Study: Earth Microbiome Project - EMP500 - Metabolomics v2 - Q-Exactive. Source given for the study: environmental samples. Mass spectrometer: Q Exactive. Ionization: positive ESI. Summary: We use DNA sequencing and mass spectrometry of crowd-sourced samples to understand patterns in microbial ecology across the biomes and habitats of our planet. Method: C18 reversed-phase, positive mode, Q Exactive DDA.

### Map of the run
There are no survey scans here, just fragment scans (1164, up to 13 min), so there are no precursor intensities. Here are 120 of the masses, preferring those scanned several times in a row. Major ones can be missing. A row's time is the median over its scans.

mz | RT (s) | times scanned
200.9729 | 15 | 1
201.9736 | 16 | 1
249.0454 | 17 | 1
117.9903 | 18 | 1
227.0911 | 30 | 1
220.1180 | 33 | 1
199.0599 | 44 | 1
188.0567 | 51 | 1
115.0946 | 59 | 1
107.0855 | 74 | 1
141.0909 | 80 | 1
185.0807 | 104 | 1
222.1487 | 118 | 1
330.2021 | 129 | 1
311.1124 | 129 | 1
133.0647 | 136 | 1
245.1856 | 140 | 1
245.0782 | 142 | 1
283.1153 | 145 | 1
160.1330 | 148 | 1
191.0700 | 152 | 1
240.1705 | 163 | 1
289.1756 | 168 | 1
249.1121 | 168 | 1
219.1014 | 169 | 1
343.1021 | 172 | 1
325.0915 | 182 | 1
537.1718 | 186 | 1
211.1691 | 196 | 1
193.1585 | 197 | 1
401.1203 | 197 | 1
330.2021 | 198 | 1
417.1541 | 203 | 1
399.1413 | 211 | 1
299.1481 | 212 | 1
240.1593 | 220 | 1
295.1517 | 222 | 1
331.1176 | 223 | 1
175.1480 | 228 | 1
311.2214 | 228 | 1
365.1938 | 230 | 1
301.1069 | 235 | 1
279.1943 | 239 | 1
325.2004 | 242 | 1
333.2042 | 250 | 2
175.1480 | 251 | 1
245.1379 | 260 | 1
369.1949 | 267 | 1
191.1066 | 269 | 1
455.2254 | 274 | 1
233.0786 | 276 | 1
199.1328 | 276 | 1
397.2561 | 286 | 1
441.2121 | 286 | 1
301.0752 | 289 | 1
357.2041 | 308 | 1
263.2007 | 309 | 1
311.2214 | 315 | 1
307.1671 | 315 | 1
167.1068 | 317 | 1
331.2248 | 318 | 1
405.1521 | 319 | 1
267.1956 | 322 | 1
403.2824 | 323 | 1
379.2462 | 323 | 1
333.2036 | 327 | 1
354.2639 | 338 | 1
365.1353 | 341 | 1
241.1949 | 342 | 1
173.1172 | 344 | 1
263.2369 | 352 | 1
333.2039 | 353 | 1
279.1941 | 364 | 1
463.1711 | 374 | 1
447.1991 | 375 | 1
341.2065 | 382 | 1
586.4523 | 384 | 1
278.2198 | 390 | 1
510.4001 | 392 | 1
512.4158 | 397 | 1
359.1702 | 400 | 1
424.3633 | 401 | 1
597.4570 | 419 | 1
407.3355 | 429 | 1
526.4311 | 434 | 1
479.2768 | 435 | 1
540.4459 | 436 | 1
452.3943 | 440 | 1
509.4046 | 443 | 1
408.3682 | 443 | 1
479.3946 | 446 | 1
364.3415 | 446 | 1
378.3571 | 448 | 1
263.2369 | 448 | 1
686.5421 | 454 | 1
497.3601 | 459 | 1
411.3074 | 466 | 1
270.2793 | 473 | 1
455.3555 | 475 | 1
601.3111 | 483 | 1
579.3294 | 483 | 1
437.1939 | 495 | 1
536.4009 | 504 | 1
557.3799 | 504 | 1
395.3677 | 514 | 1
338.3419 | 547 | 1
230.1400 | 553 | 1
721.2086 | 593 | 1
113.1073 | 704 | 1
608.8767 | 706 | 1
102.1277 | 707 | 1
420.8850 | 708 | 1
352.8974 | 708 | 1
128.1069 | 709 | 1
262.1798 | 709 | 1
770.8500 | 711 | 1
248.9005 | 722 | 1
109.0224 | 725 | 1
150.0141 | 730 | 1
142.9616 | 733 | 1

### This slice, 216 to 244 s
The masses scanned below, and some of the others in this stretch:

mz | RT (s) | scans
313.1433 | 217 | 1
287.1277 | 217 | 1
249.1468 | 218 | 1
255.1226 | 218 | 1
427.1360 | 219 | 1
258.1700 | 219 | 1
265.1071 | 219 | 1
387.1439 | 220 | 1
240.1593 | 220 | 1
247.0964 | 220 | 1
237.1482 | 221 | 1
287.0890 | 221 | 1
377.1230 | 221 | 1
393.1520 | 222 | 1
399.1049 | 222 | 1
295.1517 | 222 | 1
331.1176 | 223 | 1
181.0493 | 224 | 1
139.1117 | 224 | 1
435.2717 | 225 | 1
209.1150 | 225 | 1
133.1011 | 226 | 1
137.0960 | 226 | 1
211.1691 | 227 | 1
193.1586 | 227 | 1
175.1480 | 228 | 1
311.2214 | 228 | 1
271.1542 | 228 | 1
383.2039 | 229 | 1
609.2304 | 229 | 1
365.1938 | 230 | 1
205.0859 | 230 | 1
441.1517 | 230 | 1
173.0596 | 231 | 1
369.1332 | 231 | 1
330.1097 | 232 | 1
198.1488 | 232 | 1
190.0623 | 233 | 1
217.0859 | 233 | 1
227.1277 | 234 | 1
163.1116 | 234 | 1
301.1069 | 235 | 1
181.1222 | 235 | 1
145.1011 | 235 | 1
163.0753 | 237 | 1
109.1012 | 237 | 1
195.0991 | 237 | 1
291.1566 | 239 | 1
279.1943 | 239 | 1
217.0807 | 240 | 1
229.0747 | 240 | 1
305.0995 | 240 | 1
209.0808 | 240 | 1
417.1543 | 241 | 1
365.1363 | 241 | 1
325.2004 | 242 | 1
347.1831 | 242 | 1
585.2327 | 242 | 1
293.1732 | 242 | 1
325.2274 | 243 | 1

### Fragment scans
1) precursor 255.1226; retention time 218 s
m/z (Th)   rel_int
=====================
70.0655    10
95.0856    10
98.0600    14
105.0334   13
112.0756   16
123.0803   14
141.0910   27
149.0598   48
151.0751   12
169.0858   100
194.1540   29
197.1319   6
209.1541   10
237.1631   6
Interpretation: C13H19O5+; most likely C13H18O5 as [M+H]+. No structure assigned. Estimated probability 0.81.
Fragment ions:
  169.0858: C9H13O3+ (C4H6O2 lost)
  151.0751: C9H11O2+
  149.0598: C9H9O2+
  141.0910: C8H13O2+
  123.0803: C8H11O+
  105.0334: C7H5O+
  95.0856: C7H11+

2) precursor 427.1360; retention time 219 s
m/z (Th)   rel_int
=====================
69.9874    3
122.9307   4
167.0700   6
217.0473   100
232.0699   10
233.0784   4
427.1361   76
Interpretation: Composition C21H24NaO8+; not identified further. Estimated probability 0.95.
Fragment ions:
  427.1361: C21H24NaO8+ precursor
  233.0784: C11H14NaO4+
  232.0699: C11H13NaO4+•
  217.0473: C10H10NaO4+
  167.0700: C9H11O3+
Ranked candidates for C21H24O8 [M+Na]+:
  Nitidanin, COc1cc(C2Oc3cc(C=CCO)cc(OC)c3OC2CO)cc(OC)c1O 17%
  none of these 83%

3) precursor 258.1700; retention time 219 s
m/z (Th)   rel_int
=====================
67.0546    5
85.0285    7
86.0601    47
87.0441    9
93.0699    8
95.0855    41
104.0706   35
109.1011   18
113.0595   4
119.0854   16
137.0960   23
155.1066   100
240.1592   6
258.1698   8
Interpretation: C13H24NO4+; most likely C13H23NO4 as [M+H]+. No structure assigned. Estimated probability 0.88.
Fragment ions:
  258.1698: C13H24NO4+ precursor
  240.1592: C13H22NO3+ (H2O lost)
  155.1066: C9H15O2+
  137.0960: C9H13O+
  119.0854: C9H11+
  109.1011: C8H13+
  104.0706: C4H10NO2+
  95.0855: C7H11+
  93.0699: C7H9+
  87.0441: C4H7O2+
  86.0601: C4H8NO+
  85.0285: C4H5O2+
  67.0546: C5H7+

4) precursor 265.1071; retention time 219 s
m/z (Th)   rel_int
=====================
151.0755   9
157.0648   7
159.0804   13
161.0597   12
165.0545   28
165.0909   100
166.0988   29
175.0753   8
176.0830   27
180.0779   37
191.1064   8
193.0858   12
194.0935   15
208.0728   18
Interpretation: Composition C14H17O5+; not identified further. Estimated probability 0.93.
Fragment ions:
  208.0728: C11H12O4+•
  194.0935: C11H14O3+•
  193.0858: C11H13O3+ (C3H4O2 lost)
  191.1064: C12H15O2+ (C2H2O3 lost)
  180.0779: C10H12O3+•
  176.0830: C11H12O2+•
  175.0753: C11H11O2+ (C3H6O3 lost)
  166.0988: C10H14O2+•
  165.0909: C10H13O2+
  165.0545: C9H9O3+
  161.0597: C10H9O2+
  159.0804: C11H11O+
  157.0648: C11H9O+
  151.0755: C9H11O2+

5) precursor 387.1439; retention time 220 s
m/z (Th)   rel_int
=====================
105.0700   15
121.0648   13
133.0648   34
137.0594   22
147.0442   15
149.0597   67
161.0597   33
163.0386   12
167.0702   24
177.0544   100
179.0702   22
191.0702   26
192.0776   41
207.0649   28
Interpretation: Composition C21H23O7+; not identified further. Estimated probability 1.00.
Fragment ions:
  207.0649: C11H11O4+
  192.0776: C11H12O3+•
  191.0702: C11H11O3+
  179.0702: C10H11O3+
  177.0544: C10H9O3+
  167.0702: C9H11O3+
  163.0386: C9H7O3+
  161.0597: C10H9O2+
  149.0597: C9H9O2+
  147.0442: C9H7O2+
  137.0594: C8H9O2+
  133.0648: C9H9O+
  121.0648: C8H9O+
  105.0700: C8H9+

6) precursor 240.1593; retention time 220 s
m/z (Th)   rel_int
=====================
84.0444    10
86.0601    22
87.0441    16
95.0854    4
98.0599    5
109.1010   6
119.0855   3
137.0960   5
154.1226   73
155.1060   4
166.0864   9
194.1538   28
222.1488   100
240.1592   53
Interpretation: Comes out with scan 3, and the two masses fit one molecule, C13H23NO4, as [M+H]+ there and [M+H-H2O]+ here. The ion is then C13H22NO3+.
Fragment ions:
  240.1592: C13H22NO3+ precursor
  222.1488: C13H20NO2+ (H2O lost)
  194.1538: C12H20NO+ (CH2O2 lost)
  166.0864: C9H12NO2+ (C4H10O lost)
  155.1060: C9H15O2+ (C4H7NO lost)
  154.1226: C9H16NO+ (C4H6O2 lost)
  137.0960: C9H13O+
  109.1010: C8H13+
  98.0599: C5H8NO+
  87.0441: C4H7O2+
  86.0601: C4H8NO+
  84.0444: C4H6NO+

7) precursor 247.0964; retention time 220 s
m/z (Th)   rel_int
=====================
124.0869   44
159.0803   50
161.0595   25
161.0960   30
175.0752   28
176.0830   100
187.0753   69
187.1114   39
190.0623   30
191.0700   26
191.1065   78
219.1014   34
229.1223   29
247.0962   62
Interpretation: Composition C14H15O4+; not identified further. Estimated probability 0.99.
Fragment ions:
  247.0962: C14H15O4+ precursor
  219.1014: C13H15O3+ (CO lost)
  191.1065: C12H15O2+ (C2O2 lost)
  191.0700: C11H11O3+ (C3H4O lost)
  190.0623: C11H10O3+•
  187.0753: C12H11O2+ (C2H4O2 lost)
  176.0830: C11H12O2+•
  175.0752: C11H11O2+ (C3H4O2 lost)
  161.0960: C11H13O+ (C3H2O3 lost)
  161.0595: C10H9O2+ (C4H6O2 lost)
  159.0803: C11H11O+ (C3H4O3 lost)

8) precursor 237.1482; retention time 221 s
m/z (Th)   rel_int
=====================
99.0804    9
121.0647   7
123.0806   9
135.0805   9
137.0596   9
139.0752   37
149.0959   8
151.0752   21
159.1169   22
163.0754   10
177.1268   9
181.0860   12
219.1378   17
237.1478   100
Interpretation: Composition C14H21O3+; not identified further. Estimated probability 1.00.
Fragment ions:
  237.1478: C14H21O3+ precursor
  219.1378: C14H19O2+ (H2O lost)
  181.0860: C10H13O3+ (C4H8 lost)
  177.1268: C12H17O+ (C2H4O2 lost)
  163.0754: C10H11O2+ (C4H10O lost)
  159.1169: C12H15+ (C2H6O3 lost)
  151.0752: C9H11O2+ (C5H10O lost)
  149.0959: C10H13O+ (C4H8O2 lost)
  139.0752: C8H11O2+ (C6H10O lost)
  137.0596: C8H9O2+
  135.0805: C9H11O+
  123.0806: C8H11O+
  121.0647: C8H9O+
  99.0804: C6H11O+

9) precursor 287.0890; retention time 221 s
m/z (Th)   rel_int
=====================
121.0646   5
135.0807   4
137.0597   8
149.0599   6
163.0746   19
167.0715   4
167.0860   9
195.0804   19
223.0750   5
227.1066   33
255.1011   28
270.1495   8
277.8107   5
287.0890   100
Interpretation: Composition C14H16NaO5+; not identified further. This ion alone may not settle the call.

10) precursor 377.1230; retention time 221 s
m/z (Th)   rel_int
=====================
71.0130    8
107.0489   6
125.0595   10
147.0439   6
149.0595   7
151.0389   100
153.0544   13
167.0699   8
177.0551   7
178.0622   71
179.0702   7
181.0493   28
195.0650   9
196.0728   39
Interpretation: C19H21O8+; most likely C19H20O8 as [M+H]+. No structure assigned. Estimated probability 0.82.
Fragment ions:
  196.0728: C10H12O4+•
  195.0650: C10H11O4+
  181.0493: C9H9O4+
  179.0702: C10H11O3+
  178.0622: C10H10O3+•
  177.0551: C10H9O3+
  167.0699: C9H11O3+
  153.0544: C8H9O3+
  151.0389: C8H7O3+
  149.0595: C9H9O2+
  147.0439: C9H7O2+
  125.0595: C7H9O2+
  107.0489: C7H7O+
  71.0130: C3H3O2+

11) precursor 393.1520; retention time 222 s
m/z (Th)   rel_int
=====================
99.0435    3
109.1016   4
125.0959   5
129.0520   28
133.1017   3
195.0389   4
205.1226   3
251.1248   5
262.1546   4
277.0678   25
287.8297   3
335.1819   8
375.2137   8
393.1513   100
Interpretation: C18H26NaO8+; most likely C18H26O8 as [M+Na]+. No structure assigned. Estimated probability 0.93.
Fragment ions:
  393.1513: C18H26NaO8+ precursor
  277.0678: C12H14NaO6+
  251.1248: C12H20NaO4+
  205.1226: C13H17O2+
  133.1017: C10H13+
  129.0520: C4H10NaO3+
  125.0959: C8H13O+
  109.1016: C8H13+
  99.0435: C5H7O2+
Ranked candidates for C18H26O8 [M+Na]+:
  CCOCCOCCOC(=O)c1ccccc1C(=O)OCCOCCO (in silico) 18%
  none of these 82%

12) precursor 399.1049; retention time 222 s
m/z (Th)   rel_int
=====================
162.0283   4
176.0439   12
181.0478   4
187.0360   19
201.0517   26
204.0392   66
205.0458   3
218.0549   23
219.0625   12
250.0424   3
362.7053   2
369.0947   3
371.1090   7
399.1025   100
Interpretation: Appears at about the same time as scan 10, and together they fit one molecule, C19H20O8, as [M+H]+ there and [M+Na]+ here. Going by this scan only: Mass differences fit CO to 371.1090. No formula scored well. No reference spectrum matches.

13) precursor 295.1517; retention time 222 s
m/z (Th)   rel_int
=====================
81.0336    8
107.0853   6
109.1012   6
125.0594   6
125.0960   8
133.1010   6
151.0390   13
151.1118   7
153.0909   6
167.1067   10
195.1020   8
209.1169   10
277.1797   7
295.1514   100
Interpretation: Ion formula probably C14H24NaO5+. This ion alone may not settle the call. Estimated probability 0.86.
Fragment ions:
  295.1514: C14H24NaO5+ precursor
  209.1169: C12H17O3+
  195.1020: C11H15O3+
  167.1067: C10H15O2+
  153.0909: C9H13O2+
  151.1118: C10H15O+
  151.0390: C8H7O3+
  133.1010: C10H13+
  125.0960: C8H13O+
  125.0594: C7H9O2+
  109.1012: C8H13+
  107.0853: C8H11+
  81.0336: C5H5O+

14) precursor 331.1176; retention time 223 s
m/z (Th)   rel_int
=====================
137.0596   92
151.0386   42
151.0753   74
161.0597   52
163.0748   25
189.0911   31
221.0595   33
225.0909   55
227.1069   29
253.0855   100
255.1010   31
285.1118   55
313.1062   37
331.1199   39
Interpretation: Composition C18H19O6+; not identified further. Estimated probability 0.98.
Fragment ions:
  331.1199: C18H19O6+ precursor
  313.1062: C18H17O5+ (H2O lost)
  285.1118: C17H17O4+ (CH2O2 lost)
  255.1010: C16H15O3+ (C2H4O3 lost)
  253.0855: C16H13O3+ (C2H6O3 lost)
  227.1069: C15H15O2+
  225.0909: C15H13O2+
  221.0595: C15H9O2+
  189.0911: C12H13O2+
  163.0748: C10H11O2+
  161.0597: C10H9O2+
  151.0753: C9H11O2+
  151.0386: C8H7O3+
  137.0596: C8H9O2+

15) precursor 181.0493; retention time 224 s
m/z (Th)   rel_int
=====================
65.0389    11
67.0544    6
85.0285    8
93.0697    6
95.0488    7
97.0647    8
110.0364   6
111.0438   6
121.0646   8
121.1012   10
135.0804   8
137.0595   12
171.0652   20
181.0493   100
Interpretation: Tentatively Syringic acid, COc1cc(C(=O)O)cc(OC)c1O (C9H10O5, [M+H-H2O]+). Estimated probability 0.55.
Fragment ions:
  181.0493: C9H9O4+ precursor
  137.0595: C8H9O2+ (CO2 lost)
  111.0438: C6H7O2+ (C3H2O2 lost)
  110.0364: C6H6O2+•
  97.0647: C6H9O+ (C3O3 lost)
  95.0488: C6H7O+ (C3H2O3 lost)
  93.0697: C7H9+ (C2O4 lost)
  85.0285: C4H5O2+ (C5H4O2 lost)
  67.0544: C5H7+
  65.0389: C5H5+
Ranked candidates for C9H10O5 [M+H-H2O]+:
  Syringic acid, COc1cc(C(=O)O)cc(OC)c1O 55%
  3-Hydroxy-4,5-dimethoxybenzoic acid, COc1cc(C(=O)O)cc(O)c1OC 5%
  none of these 40%

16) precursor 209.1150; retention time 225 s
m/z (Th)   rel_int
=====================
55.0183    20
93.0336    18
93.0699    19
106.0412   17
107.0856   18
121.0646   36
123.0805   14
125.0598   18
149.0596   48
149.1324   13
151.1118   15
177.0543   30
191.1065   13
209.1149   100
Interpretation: Ion formula probably C10H18NaO3+. This spectrum alone may not be enough to confirm it. Estimated probability 0.73.
Fragment ions:
  209.1149: C10H18NaO3+ precursor
  151.1118: C10H15O+
  125.0598: C7H9O2+
  123.0805: C8H11O+
  121.0646: C8H9O+
  107.0856: C8H11+
  93.0699: C7H9+
  93.0336: C6H5O+
  55.0183: C3H3O+

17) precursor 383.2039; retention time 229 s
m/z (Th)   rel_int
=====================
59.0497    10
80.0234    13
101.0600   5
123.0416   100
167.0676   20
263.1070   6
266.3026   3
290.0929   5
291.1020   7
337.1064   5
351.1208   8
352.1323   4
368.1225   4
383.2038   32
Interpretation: Ion formula probably C18H32NaO7+. This ion alone may not settle the call. Estimated probability 0.77.
Fragment ions:
  383.2038: C18H32NaO7+ precursor
  167.0676: C7H12NaO3+
  123.0416: C5H8NaO2+
  101.0600: C5H9O2+
  59.0497: C3H7O+

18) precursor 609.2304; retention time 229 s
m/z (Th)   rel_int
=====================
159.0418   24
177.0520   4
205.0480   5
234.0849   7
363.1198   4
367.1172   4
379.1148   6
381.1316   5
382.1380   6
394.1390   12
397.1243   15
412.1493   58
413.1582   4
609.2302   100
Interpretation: Tentatively COc1cc(CC2COC(c3cc(OC)c(OC(CO)C(O)c4ccc(O)c(OC)c4)c(OC)c3)C2CO)ccc1O or a related isomer (C31H38O11, [M+Na]+). Estimated probability 0.51.
Fragment ions:
  609.2302: C31H38NaO11+ precursor
  412.1493: C21H25NaO7+•
  397.1243: C20H22NaO7+
  394.1390: C21H23NaO6+•
  382.1380: C20H23NaO6+•
  381.1316: C20H22NaO6+
  379.1148: C20H20NaO6+
  367.1172: C21H19O6+
  363.1198: C20H20NaO5+
  205.0480: C9H10NaO4+
  177.0520: C8H10NaO3+
  159.0418: C8H8NaO2+
Ranked candidates for C31H38O11 [M+Na]+:
  COc1cc(CC2COC(c3cc(OC)c(OC(CO)C(O)c4ccc(O)c(OC)c4)c(OC)c3)C2CO)ccc1O 25%
  COc1cc(C(O)C(CO)Oc2c(OC)cc(C3Oc4c(OC)cc(CCCO)cc4C3CO)cc2OC)ccc1O 24%
  none of these 51%

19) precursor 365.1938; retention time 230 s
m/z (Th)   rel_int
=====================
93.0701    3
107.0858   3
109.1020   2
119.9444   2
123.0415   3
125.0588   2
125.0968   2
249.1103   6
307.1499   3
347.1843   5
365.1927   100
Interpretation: Ion formula probably C18H30NaO6+. Estimated probability 0.81.
Fragment ions:
  365.1927: C18H30NaO6+ precursor
  347.1843: C18H28NaO5+ (H2O lost)
  249.1103: C12H18NaO4+
  125.0968: C8H13O+
  125.0588: C7H9O2+
  123.0415: C5H8NaO2+
  109.1020: C8H13+
  107.0858: C8H11+
  93.0701: C7H9+

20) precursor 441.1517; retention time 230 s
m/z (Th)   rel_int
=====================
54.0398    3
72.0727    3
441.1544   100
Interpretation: Ion formula probably C22H26NaO8+. A better scan would help confirm this.

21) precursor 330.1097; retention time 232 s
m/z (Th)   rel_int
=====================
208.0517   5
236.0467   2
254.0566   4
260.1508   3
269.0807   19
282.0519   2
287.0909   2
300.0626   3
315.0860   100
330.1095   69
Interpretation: Reads as metal adduct ion. Estimated probability 0.59.

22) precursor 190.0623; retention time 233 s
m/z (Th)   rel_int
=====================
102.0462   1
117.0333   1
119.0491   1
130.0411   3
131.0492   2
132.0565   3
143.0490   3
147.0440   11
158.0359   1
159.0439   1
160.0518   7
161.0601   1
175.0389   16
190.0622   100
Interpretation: Probably not a sample metabolite as such: calcium adduct ion, CaC5H14N2O3+. Estimated probability 0.70.

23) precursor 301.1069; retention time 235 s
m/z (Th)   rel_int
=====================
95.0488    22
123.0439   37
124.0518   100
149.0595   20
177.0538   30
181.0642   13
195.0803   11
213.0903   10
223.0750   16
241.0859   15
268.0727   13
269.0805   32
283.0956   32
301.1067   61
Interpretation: C17H17O5+; most likely C17H16O5 as [M+H]+. No structure assigned. Estimated probability 0.86.
Fragment ions:
  301.1067: C17H17O5+ precursor
  283.0956: C17H15O4+ (H2O lost)
  269.0805: C16H13O4+ (CH4O lost)
  268.0727: C16H12O4+•
  241.0859: C15H13O3+ (C2H4O2 lost)
  223.0750: C15H11O2+ (C2H6O3 lost)
  213.0903: C14H13O2+ (C3H4O3 lost)
  195.0803: C14H11O+
  181.0642: C13H9O+
  177.0538: C10H9O3+
  149.0595: C9H9O2+
  124.0518: C7H8O2+•
  123.0439: C7H7O2+
  95.0488: C6H7O+
Ranked candidates for C17H16O5 [M+H]+:
  COc1cc(C=C(C=O)Oc2ccccc2OC)ccc1O 42%
  2,3-bis(4-hydroxy-3-methoxyphenyl)prop-2-enal, COc1cc(C=C(C=O)c2ccc(O)c(OC)c2)ccc1O 3%
  none of these 55%

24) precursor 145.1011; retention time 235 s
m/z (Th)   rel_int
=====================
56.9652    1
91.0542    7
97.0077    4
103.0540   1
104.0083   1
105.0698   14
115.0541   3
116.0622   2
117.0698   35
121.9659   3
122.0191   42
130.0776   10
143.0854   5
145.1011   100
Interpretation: Composition C11H13+; not identified further. Estimated probability 1.00.
Fragment ions:
  145.1011: C11H13+ precursor
  130.0776: C10H10+•
  117.0698: C9H9+ (C2H4 lost)
  115.0541: C9H7+ (C2H6 lost)
  105.0698: C8H9+ (C3H4 lost)
  91.0542: C7H7+ (C4H6 lost)
Ranked candidates for C11H14O [M+H-H2O]+:
  4-methyl-1,2,3,4-tetrahydronaphthalen-1-ol, CC1CCC(O)c2ccccc21 4%
  1-methyl-3,4-dihydro-2H-naphthalen-1-ol, CC1(O)CCCc2ccccc21 4%
  2,2-dimethyl-1,3-dihydroinden-1-ol, CC1(C)Cc2ccccc2C1O 3%
  none of these 89%

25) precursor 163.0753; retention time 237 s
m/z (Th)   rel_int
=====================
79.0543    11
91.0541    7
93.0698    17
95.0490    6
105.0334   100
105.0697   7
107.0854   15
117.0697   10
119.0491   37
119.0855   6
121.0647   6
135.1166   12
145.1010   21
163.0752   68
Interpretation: Composition C10H11O2+; not identified further. May be an in-source fragment. Estimated probability 1.00.
Fragment ions:
  163.0752: C10H11O2+ precursor
  121.0647: C8H9O+ (C2H2O lost)
  119.0855: C9H11+ (CO2 lost)
  119.0491: C8H7O+ (C2H4O lost)
  117.0697: C9H9+ (CH2O2 lost)
  107.0854: C8H11+ (C2O2 lost)
  105.0697: C8H9+ (C2H2O2 lost)
  105.0334: C7H5O+ (C3H6O lost)
  95.0490: C6H7O+ (C4H4O lost)
  93.0698: C7H9+ (C3H2O2 lost)
  91.0541: C7H7+ (C3H4O2 lost)
  79.0543: C6H7+ (C4H4O2 lost)

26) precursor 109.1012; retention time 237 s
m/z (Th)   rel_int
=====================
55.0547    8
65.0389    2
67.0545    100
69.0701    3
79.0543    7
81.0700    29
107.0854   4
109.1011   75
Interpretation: Composition C8H13+; not identified further. Estimated probability 1.00.
Fragment ions:
  109.1011: C8H13+ precursor
  81.0700: C6H9+ (C2H4 lost)
  79.0543: C6H7+ (C2H6 lost)
  67.0545: C5H7+ (C3H6 lost)
  55.0547: C4H7+ (C4H6 lost)

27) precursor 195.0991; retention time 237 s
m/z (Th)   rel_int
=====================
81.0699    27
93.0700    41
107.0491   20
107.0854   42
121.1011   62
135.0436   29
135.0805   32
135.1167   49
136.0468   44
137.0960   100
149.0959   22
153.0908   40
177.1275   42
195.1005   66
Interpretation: Ion formula probably C9H16NaO3+. This spectrum alone may not be enough to confirm it. Estimated probability 0.73.
Fragment ions:
  195.1005: C9H16NaO3+ precursor
  153.0908: C9H13O2+
  137.0960: C9H13O+
  135.0805: C9H11O+
  121.1011: C9H13+
  107.0854: C8H11+
  107.0491: C7H7O+
  93.0700: C7H9+
  81.0699: C6H9+

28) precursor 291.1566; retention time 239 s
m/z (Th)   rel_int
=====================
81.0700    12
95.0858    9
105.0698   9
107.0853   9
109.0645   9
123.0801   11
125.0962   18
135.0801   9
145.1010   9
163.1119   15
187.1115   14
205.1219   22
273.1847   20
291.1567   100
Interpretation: Ion formula probably C15H24NaO4+. Estimated probability 0.54.
Fragment ions:
  291.1567: C15H24NaO4+ precursor
  205.1219: C13H17O2+
  187.1115: C13H15O+
  163.1119: C11H15O+
  145.1010: C11H13+
  135.0801: C9H11O+
  125.0962: C8H13O+
  123.0801: C8H11O+
  109.0645: C7H9O+
  107.0853: C8H11+
  105.0698: C8H9+
  95.0858: C7H11+
  81.0700: C6H9+

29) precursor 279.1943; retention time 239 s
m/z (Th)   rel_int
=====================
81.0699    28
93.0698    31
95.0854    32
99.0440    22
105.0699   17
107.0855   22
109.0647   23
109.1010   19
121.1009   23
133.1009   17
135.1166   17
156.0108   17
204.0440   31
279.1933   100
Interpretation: Small ions: 135.1166 C10H15+, 133.1009 C10H13+, 121.1009 C9H13+, 109.1010 C8H13+, 109.0647 C7H9O+, 107.0855 C8H11+, 105.0699 C8H9+, 99.0440 C5H7O2+, 95.0854 C7H11+, 93.0698 C7H9+, 81.0699 C6H9+. No formula scored well. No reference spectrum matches.

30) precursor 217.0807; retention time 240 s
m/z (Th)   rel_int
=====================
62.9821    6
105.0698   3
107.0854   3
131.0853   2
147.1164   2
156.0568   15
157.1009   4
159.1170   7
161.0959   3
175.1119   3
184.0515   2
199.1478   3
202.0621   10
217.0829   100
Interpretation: Small ions: 157.1009 C12H13+, 131.0853 C10H11+, 105.0698 C8H9+. No formula scored well. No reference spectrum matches.

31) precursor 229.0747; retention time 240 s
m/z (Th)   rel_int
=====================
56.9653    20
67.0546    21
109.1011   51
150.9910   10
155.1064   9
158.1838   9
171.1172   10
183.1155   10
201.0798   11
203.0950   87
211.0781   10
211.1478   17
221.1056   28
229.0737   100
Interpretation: Mass differences fit CO to 201.0798. Small ions: 155.1064 C9H15O2+, 109.1011 C8H13+, 67.0546 C5H7+. No formula scored well. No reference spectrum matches.

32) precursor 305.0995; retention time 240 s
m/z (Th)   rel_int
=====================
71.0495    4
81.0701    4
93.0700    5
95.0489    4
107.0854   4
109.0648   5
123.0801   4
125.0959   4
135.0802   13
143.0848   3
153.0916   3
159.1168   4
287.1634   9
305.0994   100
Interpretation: Ion formula probably C14H18NaO6+. Estimated probability 0.78.
Fragment ions:
  305.0994: C14H18NaO6+ precursor
  159.1168: C12H15+
  153.0916: C9H13O2+
  143.0848: C11H11+
  135.0802: C9H11O+
  125.0959: C8H13O+
  123.0801: C8H11O+
  109.0648: C7H9O+
  107.0854: C8H11+
  95.0489: C6H7O+
  93.0700: C7H9+
  81.0701: C6H9+
  71.0495: C4H7O+
Ranked candidates for C14H18O6 [M+Na]+:
  diethyl 2,5-dioxobicyclo[2.2.2]octane-1,4-dicarboxylate, CCOC(=O)C12CCC(C(=O)OCC)(CC1=O)C(=O)C2 32%
  CC1=C(CCC(C)(O)C(=O)O)C(=O)C2(C)OC2(C)C1=O 8%
  none of these 60%

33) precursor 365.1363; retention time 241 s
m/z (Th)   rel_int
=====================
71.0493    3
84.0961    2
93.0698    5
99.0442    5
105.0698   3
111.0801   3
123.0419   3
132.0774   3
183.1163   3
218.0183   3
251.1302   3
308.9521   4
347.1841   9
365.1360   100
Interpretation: Ion formula probably C20H22NaO5+. This spectrum alone may not be enough to confirm it. Estimated probability 0.60.
Fragment ions:
  365.1360: C20H22NaO5+ precursor
  218.0183: C9H7NaO5+•
  183.1163: C14H15+
  123.0419: C5H8NaO2+
  111.0801: C7H11O+
  105.0698: C8H9+
  99.0442: C5H7O2+
  93.0698: C7H9+
  71.0493: C4H7O+

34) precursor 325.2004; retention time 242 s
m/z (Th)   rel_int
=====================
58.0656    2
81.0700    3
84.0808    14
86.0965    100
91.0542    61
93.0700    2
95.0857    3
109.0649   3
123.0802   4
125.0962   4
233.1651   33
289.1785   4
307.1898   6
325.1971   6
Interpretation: Small ions: 91.0542 C7H7+, 86.0965 C5H12N+, 84.0808 C5H10N+. Often a marker: 91.0542 (benzyl or tropylium), 86.0965 (leucine or isoleucine immonium); isomers are possible. No formula scored well. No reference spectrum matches.

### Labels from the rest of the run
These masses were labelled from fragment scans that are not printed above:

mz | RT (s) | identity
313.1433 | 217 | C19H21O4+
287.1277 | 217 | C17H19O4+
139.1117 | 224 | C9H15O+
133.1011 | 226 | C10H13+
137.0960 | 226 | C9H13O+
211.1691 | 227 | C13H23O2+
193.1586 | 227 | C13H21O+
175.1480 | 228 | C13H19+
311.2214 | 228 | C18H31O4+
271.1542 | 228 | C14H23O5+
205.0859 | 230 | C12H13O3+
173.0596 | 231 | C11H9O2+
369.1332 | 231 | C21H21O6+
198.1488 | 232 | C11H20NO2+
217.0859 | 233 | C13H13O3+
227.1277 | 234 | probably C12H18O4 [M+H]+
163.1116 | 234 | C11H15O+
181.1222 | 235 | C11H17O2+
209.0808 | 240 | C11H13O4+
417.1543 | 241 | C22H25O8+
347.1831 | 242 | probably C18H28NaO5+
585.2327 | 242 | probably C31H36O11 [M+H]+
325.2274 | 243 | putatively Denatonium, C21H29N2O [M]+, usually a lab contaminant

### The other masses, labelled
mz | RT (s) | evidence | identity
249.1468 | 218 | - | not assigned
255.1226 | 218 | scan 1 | probably C13H18O5 [M+H]+
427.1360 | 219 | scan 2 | C21H24NaO8+
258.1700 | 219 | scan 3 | probably C13H23NO4 [M+H]+
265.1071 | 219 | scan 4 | C14H17O5+
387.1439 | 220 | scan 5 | C21H23O7+
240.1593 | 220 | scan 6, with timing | probably [M+H-H2O]+ of the molecule that gives 258.1700 (C13H23NO4)
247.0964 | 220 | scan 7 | C14H15O4+
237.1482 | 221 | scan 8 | C14H21O3+
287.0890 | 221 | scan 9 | probably C14H16NaO5+
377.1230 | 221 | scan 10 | probably C19H20O8 [M+H]+
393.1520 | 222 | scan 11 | probably C18H26O8 [M+Na]+
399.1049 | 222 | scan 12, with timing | probably [M+Na]+ of the molecule that gives 377.1230 (C19H20O8)
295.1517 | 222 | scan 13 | tentatively C14H24NaO5+
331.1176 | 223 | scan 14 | C18H19O6+
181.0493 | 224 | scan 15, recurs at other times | tentatively Syringic acid, C9H10O5 [M+H-H2O]+ (perhaps background, or a peak's tail)
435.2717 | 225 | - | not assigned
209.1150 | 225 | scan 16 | tentatively C10H18NaO3+
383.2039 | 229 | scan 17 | tentatively C18H32NaO7+
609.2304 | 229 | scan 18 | tentatively COc1cc(CC2COC(c3cc(OC)c(OC(CO)C(O)c4ccc(O)c(OC)c4)c(OC)c3)C2CO)ccc1O or an isomer, C31H38O11 [M+Na]+
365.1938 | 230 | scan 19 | tentatively C18H30NaO6+
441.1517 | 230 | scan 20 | tentatively C22H26NaO8+
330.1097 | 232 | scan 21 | probably a metal adduct ion
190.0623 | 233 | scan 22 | probably a calcium adduct ion
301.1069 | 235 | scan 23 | probably C17H16O5 [M+H]+
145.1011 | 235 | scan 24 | C11H13+
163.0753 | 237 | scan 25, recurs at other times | C10H11O2+ (perhaps background, or a peak's tail)
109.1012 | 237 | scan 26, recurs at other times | C8H13+ (perhaps background, or a peak's tail)
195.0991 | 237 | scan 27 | tentatively C9H16NaO3+
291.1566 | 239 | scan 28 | tentatively C15H24NaO4+
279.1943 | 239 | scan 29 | not assigned
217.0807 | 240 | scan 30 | not assigned
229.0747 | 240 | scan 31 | not assigned
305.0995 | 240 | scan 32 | tentatively C14H18NaO6+
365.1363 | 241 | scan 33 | tentatively C20H22NaO5+
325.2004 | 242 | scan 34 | not assigned
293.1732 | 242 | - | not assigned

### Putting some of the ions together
- At 219 s, 2 masses probably come from one molecule, C13H23NO4: 258.1700 [M+H]+ and 240.1593 [M+H-H2O]+.
- At 221 s, 2 masses probably come from one molecule, C19H20O8: 377.1230 [M+H]+ and 399.1049 [M+Na]+.